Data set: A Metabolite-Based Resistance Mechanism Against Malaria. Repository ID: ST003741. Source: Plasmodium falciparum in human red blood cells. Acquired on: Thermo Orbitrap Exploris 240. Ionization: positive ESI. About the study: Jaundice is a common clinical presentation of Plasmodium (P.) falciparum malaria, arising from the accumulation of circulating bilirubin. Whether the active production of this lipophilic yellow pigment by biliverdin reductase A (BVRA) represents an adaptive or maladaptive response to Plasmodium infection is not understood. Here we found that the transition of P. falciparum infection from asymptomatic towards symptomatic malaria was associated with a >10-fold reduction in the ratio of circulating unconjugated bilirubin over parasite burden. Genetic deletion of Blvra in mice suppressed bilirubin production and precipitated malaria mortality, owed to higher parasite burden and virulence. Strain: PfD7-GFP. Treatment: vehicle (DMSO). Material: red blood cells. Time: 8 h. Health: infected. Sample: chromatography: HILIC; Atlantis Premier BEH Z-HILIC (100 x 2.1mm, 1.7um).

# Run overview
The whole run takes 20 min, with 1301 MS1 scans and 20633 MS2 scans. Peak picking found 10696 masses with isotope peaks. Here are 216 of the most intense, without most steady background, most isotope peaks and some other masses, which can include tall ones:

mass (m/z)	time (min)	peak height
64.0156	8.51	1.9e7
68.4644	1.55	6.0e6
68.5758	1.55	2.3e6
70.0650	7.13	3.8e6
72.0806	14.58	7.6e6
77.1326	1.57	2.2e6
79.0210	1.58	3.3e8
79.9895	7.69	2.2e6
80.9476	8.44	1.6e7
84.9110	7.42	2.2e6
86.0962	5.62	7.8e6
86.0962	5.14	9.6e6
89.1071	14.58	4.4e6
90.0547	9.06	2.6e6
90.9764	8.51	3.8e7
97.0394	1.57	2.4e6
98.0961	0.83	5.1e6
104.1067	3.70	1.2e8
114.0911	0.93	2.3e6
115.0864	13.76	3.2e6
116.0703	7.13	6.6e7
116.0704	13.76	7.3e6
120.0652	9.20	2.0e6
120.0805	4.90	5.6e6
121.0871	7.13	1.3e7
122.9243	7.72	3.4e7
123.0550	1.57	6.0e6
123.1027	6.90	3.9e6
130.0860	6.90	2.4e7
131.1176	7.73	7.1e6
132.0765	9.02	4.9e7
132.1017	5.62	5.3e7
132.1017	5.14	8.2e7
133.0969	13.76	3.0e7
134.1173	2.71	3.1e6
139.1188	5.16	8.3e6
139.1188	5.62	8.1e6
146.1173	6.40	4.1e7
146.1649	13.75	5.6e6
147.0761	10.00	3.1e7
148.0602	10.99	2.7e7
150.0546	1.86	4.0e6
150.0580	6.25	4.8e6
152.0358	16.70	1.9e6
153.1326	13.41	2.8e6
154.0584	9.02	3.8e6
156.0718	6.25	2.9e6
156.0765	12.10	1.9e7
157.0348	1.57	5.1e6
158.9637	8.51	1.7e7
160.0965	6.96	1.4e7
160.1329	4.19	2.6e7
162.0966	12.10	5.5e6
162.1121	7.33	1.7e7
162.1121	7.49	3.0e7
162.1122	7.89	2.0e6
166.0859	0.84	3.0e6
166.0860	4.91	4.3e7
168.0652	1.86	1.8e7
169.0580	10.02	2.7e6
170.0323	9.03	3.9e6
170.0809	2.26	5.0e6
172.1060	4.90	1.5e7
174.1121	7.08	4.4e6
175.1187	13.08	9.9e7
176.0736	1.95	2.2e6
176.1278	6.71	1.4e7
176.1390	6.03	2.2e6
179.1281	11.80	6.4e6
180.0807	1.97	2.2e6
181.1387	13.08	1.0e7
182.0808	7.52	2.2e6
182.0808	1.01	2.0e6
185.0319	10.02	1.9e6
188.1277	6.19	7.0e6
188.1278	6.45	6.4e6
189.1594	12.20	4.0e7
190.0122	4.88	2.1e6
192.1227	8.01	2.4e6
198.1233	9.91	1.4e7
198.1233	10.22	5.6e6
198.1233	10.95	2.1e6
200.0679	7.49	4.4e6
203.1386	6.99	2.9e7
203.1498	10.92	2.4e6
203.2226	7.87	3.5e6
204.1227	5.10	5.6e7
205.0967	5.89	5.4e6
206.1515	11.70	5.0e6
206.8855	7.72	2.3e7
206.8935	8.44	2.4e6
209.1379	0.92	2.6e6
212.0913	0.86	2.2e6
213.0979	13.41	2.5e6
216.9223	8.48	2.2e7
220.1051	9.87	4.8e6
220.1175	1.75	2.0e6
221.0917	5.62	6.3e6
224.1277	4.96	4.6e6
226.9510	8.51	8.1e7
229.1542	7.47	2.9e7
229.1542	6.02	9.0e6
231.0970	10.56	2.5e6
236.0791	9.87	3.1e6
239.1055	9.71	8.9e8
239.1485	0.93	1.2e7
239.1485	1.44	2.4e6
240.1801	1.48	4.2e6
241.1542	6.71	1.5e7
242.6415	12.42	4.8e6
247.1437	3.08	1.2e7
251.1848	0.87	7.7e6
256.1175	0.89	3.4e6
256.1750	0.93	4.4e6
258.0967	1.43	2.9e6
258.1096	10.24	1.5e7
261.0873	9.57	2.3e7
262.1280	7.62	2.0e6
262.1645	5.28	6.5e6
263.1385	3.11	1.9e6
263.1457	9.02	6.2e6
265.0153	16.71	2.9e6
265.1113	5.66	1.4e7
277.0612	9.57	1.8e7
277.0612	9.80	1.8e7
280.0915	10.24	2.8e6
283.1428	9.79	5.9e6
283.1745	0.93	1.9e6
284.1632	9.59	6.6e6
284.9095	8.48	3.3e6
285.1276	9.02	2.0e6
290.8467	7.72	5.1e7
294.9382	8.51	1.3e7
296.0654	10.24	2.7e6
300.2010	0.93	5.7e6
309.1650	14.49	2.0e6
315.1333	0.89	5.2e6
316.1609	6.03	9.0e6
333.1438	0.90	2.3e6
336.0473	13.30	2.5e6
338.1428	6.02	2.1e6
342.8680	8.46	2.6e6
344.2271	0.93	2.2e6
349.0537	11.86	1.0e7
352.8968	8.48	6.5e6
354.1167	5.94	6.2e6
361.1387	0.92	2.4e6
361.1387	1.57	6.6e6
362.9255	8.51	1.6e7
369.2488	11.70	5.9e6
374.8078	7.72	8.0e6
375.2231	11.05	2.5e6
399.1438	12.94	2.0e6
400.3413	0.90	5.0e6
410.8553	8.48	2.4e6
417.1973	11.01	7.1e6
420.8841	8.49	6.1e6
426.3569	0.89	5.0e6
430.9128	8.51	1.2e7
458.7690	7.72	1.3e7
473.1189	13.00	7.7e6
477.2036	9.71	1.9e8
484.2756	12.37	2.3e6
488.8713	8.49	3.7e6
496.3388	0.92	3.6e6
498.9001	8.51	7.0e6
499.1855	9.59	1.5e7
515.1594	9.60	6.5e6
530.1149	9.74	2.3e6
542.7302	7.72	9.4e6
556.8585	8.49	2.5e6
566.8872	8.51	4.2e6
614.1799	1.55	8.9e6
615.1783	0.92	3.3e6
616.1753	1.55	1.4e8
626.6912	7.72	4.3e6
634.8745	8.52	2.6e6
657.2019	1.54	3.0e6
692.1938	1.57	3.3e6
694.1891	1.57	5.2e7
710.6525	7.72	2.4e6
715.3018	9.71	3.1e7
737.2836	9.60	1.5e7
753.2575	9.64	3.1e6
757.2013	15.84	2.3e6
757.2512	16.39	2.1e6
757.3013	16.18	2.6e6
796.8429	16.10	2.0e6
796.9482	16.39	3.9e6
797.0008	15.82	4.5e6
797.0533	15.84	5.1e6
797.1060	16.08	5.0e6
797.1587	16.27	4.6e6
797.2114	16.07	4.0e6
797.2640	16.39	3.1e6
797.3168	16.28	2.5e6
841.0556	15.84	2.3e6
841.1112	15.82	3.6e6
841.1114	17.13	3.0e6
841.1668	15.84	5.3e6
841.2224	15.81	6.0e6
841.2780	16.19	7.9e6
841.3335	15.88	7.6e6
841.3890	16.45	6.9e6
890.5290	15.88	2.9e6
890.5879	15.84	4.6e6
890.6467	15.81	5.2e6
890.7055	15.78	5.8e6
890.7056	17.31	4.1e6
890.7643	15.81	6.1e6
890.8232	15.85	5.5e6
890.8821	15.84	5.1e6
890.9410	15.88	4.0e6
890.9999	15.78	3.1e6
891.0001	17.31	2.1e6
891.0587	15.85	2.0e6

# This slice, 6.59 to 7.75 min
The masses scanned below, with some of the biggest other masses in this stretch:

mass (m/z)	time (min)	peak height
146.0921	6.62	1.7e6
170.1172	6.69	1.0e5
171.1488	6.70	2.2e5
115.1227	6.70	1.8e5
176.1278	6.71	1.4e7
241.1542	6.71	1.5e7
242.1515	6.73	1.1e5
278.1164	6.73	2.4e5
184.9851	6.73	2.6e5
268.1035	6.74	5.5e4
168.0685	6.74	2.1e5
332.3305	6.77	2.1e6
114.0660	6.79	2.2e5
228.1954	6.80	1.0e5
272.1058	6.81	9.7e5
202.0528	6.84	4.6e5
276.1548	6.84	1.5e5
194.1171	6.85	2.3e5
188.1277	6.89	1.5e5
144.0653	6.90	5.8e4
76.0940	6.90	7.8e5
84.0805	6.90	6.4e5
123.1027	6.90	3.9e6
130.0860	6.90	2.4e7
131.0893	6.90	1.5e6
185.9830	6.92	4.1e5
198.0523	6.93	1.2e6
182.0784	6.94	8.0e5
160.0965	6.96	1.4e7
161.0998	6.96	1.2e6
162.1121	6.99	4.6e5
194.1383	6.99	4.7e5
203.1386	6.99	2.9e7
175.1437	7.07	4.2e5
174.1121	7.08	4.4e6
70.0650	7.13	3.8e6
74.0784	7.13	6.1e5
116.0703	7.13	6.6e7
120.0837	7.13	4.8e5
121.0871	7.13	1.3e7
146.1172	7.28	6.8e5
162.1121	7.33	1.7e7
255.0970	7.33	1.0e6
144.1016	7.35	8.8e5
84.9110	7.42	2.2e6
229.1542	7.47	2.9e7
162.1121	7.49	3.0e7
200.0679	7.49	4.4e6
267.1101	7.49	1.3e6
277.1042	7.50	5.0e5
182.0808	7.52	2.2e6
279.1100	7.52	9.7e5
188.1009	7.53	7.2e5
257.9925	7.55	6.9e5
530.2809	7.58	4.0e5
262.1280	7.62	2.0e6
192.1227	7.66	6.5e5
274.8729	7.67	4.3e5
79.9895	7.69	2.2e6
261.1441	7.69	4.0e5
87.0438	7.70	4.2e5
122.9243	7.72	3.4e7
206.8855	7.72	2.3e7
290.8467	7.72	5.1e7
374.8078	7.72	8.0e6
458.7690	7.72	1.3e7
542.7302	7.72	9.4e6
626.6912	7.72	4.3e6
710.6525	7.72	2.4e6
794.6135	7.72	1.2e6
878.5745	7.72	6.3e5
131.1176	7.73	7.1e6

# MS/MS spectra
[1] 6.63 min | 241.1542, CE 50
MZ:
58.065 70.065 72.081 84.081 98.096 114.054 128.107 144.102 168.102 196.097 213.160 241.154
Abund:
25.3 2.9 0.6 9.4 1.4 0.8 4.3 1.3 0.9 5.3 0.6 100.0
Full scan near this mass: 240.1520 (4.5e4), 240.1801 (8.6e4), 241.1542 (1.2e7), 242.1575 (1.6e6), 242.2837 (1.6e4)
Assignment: Ion formula C12H21N2O3+; adduct and structure open.

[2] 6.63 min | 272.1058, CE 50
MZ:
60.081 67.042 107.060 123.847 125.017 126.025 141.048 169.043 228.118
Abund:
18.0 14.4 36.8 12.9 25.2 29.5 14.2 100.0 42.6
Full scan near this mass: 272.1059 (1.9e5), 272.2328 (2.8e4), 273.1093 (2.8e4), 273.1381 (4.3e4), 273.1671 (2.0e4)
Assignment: Ion formula C11H18N3O3S+; adduct and structure open.

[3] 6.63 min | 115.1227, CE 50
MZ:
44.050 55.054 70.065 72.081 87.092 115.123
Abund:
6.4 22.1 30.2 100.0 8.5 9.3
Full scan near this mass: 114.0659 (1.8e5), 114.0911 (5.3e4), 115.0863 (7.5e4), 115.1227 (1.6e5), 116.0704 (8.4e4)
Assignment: Likely formula C6H14N2 ([M+H]+, ion C6H15N2+).
Candidates for C6H14N2 [M+H]+, with the chance of each:
- 2,4,5-trimethylimidazolidine, CC1NC(C)C(C)N1 (0.05)
- 2-methyl-1,3-diazepane, CC1NCCCCN1 (0.04)
- N'-ethenylbutane-1,4-diamine, C=CNCCCCN (0.04)
- 2-(aziridin-1-yl)-2-methylpropan-1-amine, CC(C)(CN)N1CC1 (0.03)
- none of these (0.84)

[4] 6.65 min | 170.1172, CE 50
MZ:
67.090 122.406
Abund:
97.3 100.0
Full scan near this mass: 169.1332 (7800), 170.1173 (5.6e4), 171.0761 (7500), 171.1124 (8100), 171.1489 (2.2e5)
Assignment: Ion formula C9H16NO2+; adduct and structure open. This scan alone may not settle the call. Much of the strong signal is not assigned to this ion.

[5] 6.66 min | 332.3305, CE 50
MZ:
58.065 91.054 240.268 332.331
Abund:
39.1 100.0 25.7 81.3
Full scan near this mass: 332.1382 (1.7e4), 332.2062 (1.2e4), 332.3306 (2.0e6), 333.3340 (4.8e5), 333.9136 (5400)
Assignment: Benzyl-dimethyl-tetradecylammonium, CCCCCCCCCCCCCC[N+](C)(C)Cc1ccccc1 or a close isomer (C23H42N, [M]+). Likely class: Benzene and substituted derivatives.

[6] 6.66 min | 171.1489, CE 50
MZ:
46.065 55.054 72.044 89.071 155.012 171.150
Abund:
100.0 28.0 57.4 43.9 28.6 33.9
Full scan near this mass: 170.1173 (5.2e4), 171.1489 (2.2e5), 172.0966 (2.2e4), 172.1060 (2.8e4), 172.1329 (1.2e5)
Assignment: Likely formula C9H18N2O ([M+H]+, ion C9H19N2O+). Likely class: Organic carbonic acids and derivatives.
Candidates for C9H18N2O [M+H]+, with the chance of each:
- 3-Cyclohexyl-1,1-dimethylurea, CN(C)C(=O)NC1CCCCC1 (0.15)
- none of these (0.85)

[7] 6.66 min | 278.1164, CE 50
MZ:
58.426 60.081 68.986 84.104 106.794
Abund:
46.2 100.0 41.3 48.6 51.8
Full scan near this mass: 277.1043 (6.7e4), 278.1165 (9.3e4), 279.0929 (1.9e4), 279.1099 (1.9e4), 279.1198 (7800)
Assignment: Ion formula probably C10H20N3O4S+. This scan alone may not settle the call. Much of the strong signal is not assigned to this ion.

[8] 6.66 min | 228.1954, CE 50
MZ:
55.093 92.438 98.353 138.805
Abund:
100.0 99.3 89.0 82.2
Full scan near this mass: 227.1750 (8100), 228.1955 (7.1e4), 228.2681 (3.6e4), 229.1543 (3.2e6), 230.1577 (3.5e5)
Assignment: Ion formula probably C13H26NO2+. This scan alone may not settle the call. Much of the strong signal is not assigned to this ion.

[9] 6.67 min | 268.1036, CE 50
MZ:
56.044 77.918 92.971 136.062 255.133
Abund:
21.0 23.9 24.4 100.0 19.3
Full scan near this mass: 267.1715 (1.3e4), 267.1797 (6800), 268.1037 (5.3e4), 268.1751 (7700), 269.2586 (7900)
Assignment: Ion formula probably C10H14N5O4+.
Candidates for C10H13N5O4 [M+H]+, with the chance of each:
- 2-(hydroxymethyl)-5-(2-imino-1H-purin-9-yl)oxolane-3,4-diol, N=c1nc2c(c[nH]1)ncn2C1OC(CO)C(O)C1O (0.25)
- none of these (0.75)

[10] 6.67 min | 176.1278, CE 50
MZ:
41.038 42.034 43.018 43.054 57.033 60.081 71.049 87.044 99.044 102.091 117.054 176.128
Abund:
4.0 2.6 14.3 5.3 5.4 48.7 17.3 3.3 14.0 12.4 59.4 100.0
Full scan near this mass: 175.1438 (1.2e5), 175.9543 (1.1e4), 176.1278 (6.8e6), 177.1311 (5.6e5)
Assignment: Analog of Carnitine (C[N+](C)(C)CC(O)CC(=O)[O-]); mass difference +14.0157, +CH2. Formula C8H17NO3, [M+H]+. Most simply one more CH2 (methylated form or homolog), position undetermined.

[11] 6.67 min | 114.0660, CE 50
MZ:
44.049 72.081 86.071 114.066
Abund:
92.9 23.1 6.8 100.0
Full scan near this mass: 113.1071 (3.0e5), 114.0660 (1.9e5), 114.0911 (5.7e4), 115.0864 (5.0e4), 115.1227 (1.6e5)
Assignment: [M+H]+ of C4H7N3O, probably Creatinine, CN1CC(=O)NC1=N.
Candidates for C4H7N3O [M+H]+, with the chance of each:
- Creatinine, CN1CC(=O)NC1=N (0.87)
- none of these (0.13)

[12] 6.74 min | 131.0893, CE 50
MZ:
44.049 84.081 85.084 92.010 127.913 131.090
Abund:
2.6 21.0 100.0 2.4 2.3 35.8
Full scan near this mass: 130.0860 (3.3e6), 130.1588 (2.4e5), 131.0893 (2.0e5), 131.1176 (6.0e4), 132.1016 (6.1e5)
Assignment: Ion formula C6H12NO2+; adduct and structure open. What was isolated is the M+1 isotope of that ion.

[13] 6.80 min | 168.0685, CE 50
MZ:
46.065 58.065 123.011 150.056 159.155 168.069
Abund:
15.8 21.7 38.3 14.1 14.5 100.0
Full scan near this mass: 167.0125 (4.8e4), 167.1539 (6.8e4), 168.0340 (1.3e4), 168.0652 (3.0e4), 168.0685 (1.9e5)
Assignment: Likely formula C5H13NO3S ([M+H]+, ion C5H14NO3S+). Likely class: Organic sulfonic acids and derivatives.
Candidates for C5H13NO3S [M+H]+, with the chance of each:
- 3-(dimethylamino)propane-1-sulfonic acid, CN(C)CCCS(=O)(=O)O (0.15)
- 3-(ethylamino)propane-1-sulfonic acid, CCNCCCS(=O)(=O)O (0.06)
- none of these (0.79)

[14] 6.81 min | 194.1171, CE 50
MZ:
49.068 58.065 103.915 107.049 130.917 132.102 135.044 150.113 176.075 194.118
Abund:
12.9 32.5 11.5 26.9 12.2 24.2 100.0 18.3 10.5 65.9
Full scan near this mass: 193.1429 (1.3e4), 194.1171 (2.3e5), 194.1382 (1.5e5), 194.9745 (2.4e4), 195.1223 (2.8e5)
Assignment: Neutral losses: C3H9N to 135.044. Low-mass fragments fit 107.049 C7H7O+, 58.065 C3H8N+.

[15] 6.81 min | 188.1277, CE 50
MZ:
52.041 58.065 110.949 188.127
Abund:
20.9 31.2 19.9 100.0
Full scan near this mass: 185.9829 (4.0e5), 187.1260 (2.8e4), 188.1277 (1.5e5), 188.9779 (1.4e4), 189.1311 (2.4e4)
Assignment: Ion formula probably C9H18NO3+.

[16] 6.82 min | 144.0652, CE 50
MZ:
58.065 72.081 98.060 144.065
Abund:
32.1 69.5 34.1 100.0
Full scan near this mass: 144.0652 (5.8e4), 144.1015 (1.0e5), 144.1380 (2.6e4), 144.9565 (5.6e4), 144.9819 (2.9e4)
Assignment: Likely formula C6H9NO3 ([M+H]+, ion C6H10NO3+). The spectrum may be mixed.
Candidates for C6H9NO3 [M+H]+, with the chance of each:
- Trimethadione, CN1C(=O)OC(C)(C)C1=O (0.41)
- 4-ethylmorpholine-2,6-dione, CCN1CC(=O)OC(=O)C1 (0.04)
- 2,2,3-trimethyl-1,3-oxazolidine-4,5-dione, CN1C(=O)C(=O)OC1(C)C (0.03)
- none of these (0.52)

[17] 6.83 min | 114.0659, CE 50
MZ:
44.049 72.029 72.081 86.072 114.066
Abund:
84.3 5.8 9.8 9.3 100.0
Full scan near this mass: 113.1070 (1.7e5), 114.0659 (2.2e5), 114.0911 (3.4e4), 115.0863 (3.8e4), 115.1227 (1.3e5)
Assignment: [M+H]+ of C4H7N3O, probably Creatinine, CN1CC(=O)NC1=N. Likely class: Carboxylic acids and derivatives.
Candidates for C4H7N3O [M+H]+, with the chance of each:
- Creatinine, CN1CC(=O)NC1=N (0.86)
- none of these (0.14)

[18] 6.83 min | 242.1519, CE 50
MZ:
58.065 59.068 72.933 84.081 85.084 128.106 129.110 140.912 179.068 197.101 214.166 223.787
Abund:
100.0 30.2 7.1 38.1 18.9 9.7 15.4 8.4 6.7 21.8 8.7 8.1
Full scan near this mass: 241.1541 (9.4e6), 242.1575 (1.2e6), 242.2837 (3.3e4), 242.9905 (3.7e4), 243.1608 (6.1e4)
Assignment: Low-mass fragments fit 128.106 C7H14NO+, 84.081 C5H10N+, 58.065 C3H8N+. Often a marker: 84.081 (lysine or pipecolate immonium); isomers are possible. The spectrum may be mixed.

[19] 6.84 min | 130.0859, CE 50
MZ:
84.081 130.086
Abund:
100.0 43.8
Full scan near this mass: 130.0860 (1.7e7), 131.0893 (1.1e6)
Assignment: Tentatively Pipecolic acid, O=C(O)C1CCCCN1 (C6H11NO2, [M+H]+).
Candidates for C6H11NO2 [M+H]+, with the chance of each:
- Pipecolic acid, O=C(O)C1CCCCN1 (0.67)
- none of these (0.33)

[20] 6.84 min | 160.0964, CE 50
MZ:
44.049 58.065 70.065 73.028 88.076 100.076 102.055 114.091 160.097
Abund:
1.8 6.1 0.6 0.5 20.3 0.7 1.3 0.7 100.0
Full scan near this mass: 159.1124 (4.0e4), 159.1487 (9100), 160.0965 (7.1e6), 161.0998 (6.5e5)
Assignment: [M+H]+ of C7H13NO3, probably Betonicine, C[N+]1(C)CC(O)CC1C(=O)[O-].
Candidates, with the chance of each:
- Betonicine, C[N+]1(C)CC(O)CC1C(=O)[O-] as [M+H]+ (0.86)
- 4-methyl-1,4-oxazepane-6-carboxylic acid, CN1CCOCC(C(=O)O)C1 as [M+H]+ (0.05)
- 4-hydroxy-1,1-dimethyl-3-pyrrolidin-1-iumcarboxylic acid, C[N+]1(C)CC(O)C(C(=O)O)C1 as [M]+ (0.04)
- none of these (0.05)

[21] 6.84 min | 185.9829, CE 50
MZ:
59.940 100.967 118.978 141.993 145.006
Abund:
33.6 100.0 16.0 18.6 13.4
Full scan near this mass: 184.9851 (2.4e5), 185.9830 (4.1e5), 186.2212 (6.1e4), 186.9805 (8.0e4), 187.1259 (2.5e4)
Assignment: Reads as inorganic or metal-containing ion.

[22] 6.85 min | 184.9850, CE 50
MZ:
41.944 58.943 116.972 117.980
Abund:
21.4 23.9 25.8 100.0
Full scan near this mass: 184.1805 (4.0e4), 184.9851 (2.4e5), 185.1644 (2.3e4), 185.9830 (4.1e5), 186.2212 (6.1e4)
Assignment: Reads as inorganic or metal-containing ion.

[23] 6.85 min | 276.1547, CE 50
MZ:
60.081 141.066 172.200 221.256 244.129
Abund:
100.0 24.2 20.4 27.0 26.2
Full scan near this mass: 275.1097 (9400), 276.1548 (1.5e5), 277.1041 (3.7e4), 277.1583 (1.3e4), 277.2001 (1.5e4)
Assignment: Ion formula probably C11H22N3O5+.

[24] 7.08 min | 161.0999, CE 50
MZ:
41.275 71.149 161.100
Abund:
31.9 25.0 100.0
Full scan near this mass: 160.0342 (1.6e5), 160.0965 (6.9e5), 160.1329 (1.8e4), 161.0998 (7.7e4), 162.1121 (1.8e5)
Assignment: Ion formula C7H14NO3+; adduct and structure open. What was isolated is the M+1 isotope of that ion.

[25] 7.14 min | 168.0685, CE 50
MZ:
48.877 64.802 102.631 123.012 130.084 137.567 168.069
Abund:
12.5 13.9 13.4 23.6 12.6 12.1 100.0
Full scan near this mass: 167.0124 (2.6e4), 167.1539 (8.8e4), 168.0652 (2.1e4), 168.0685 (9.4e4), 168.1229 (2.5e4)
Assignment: Ion formula C5H14NO3S+; adduct and structure open. This scan alone may not settle the call.

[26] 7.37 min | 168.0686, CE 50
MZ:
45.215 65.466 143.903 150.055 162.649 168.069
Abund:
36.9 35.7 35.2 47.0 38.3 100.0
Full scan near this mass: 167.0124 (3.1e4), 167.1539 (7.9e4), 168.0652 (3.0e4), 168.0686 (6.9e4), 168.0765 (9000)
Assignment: Ion formula C5H14NO3S+; adduct and structure open. This scan alone may not settle the call. The spectrum may be mixed.

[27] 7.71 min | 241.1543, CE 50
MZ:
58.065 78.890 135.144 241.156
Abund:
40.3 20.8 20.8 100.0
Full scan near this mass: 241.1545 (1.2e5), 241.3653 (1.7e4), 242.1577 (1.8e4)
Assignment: Ion formula probably C12H21N2O3+.

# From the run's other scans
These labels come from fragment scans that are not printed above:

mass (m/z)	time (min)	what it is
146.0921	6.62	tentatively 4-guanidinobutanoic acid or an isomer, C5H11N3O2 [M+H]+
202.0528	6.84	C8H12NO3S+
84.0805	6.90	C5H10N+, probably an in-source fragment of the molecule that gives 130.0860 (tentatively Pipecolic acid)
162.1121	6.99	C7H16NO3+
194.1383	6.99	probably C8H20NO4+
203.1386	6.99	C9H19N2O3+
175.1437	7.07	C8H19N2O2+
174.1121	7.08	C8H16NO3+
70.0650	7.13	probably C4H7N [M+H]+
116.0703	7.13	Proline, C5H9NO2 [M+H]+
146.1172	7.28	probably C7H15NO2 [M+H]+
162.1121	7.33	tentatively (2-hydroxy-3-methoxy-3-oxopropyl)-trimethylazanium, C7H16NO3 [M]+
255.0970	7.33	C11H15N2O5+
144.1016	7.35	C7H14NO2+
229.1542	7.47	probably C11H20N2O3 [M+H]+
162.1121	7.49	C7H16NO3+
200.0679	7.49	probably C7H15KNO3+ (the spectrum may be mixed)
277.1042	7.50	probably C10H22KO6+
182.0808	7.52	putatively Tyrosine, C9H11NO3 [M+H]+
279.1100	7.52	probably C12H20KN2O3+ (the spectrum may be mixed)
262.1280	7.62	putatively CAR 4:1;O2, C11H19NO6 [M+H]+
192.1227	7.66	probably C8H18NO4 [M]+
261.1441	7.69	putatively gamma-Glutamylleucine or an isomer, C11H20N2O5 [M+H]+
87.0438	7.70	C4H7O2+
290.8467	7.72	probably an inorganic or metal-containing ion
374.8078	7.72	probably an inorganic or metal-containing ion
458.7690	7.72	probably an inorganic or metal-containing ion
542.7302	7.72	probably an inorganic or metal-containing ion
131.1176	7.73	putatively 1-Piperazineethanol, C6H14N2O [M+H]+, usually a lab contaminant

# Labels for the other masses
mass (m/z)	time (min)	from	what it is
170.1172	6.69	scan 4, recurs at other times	probably C9H16NO2+ (the spectrum may be mixed) (perhaps background, or a peak's tail)
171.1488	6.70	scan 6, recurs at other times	probably C9H18N2O [M+H]+ (perhaps background, or a peak's tail)
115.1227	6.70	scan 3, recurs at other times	probably C6H14N2 [M+H]+ (perhaps background, or a peak's tail)
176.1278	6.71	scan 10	probably C8H17NO3 [M+H]+
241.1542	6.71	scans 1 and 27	C12H21N2O3+
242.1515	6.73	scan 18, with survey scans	probably an isotope peak of 241.1542
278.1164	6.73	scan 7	tentatively C10H20N3O4S+ (the spectrum may be mixed)
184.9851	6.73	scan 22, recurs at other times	probably an inorganic or metal-containing ion (perhaps background, or a peak's tail)
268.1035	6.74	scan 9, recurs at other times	tentatively C10H14N5O4+ (perhaps background, or a peak's tail)
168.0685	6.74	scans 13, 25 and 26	probably C5H13NO3S [M+H]+
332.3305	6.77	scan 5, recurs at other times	Benzyl-dimethyl-tetradecylammonium or an isomer, C23H42N [M]+, usually a lab contaminant (perhaps background, or a peak's tail)
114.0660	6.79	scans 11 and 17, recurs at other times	likely Creatinine, C4H7N3O [M+H]+ (perhaps background, or a peak's tail)
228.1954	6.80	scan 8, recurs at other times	tentatively C13H26NO2+ (the spectrum may be mixed) (perhaps background, or a peak's tail)
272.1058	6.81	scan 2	C11H18N3O3S+
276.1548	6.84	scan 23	tentatively C11H22N3O5+
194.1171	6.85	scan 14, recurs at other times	unassigned (perhaps background, or a peak's tail)
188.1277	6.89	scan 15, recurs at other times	tentatively C9H18NO3+ (perhaps background, or a peak's tail)
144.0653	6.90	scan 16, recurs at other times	probably C6H9NO3 [M+H]+ (the spectrum may be mixed) (perhaps background, or a peak's tail)
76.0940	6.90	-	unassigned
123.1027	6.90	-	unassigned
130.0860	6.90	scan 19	tentatively Pipecolic acid, C6H11NO2 [M+H]+
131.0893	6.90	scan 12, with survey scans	probably an isotope peak of 130.0860
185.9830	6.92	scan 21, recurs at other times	probably an inorganic or metal-containing ion (perhaps background, or a peak's tail)
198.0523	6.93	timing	probably [M+K]+ of the molecule that gives 160.0965 (likely Betonicine)
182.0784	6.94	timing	probably [M+Na]+ of the molecule that gives 160.0965 (likely Betonicine)
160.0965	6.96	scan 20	likely Betonicine, C7H13NO3 [M+H]+
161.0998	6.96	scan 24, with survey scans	probably an isotope peak of 160.0965
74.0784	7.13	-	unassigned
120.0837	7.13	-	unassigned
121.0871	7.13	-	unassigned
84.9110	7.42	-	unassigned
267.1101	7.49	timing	probably [M+K]+ of the molecule that gives 229.1542 (C11H20N2O3)
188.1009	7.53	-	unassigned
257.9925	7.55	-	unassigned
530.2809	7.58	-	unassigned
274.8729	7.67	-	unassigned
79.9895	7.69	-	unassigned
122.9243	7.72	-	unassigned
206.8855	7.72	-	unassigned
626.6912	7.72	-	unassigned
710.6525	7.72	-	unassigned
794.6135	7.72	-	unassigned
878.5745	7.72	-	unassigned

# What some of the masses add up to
- At 6.90 min, 2 masses probably come from one molecule, tentatively Pipecolic acid (C6H11NO2): 130.0860 [M+H]+ and 84.0805 fragment.
- At 6.96 min, 3 masses probably come from one molecule, likely Betonicine (C7H13NO3): 160.0965 [M+H]+, 182.0784 [M+Na]+ and 198.0523 [M+K]+.
- At 7.47 min, 2 masses probably come from one molecule, C11H20N2O3: 229.1542 [M+H]+ and 267.1101 [M+K]+.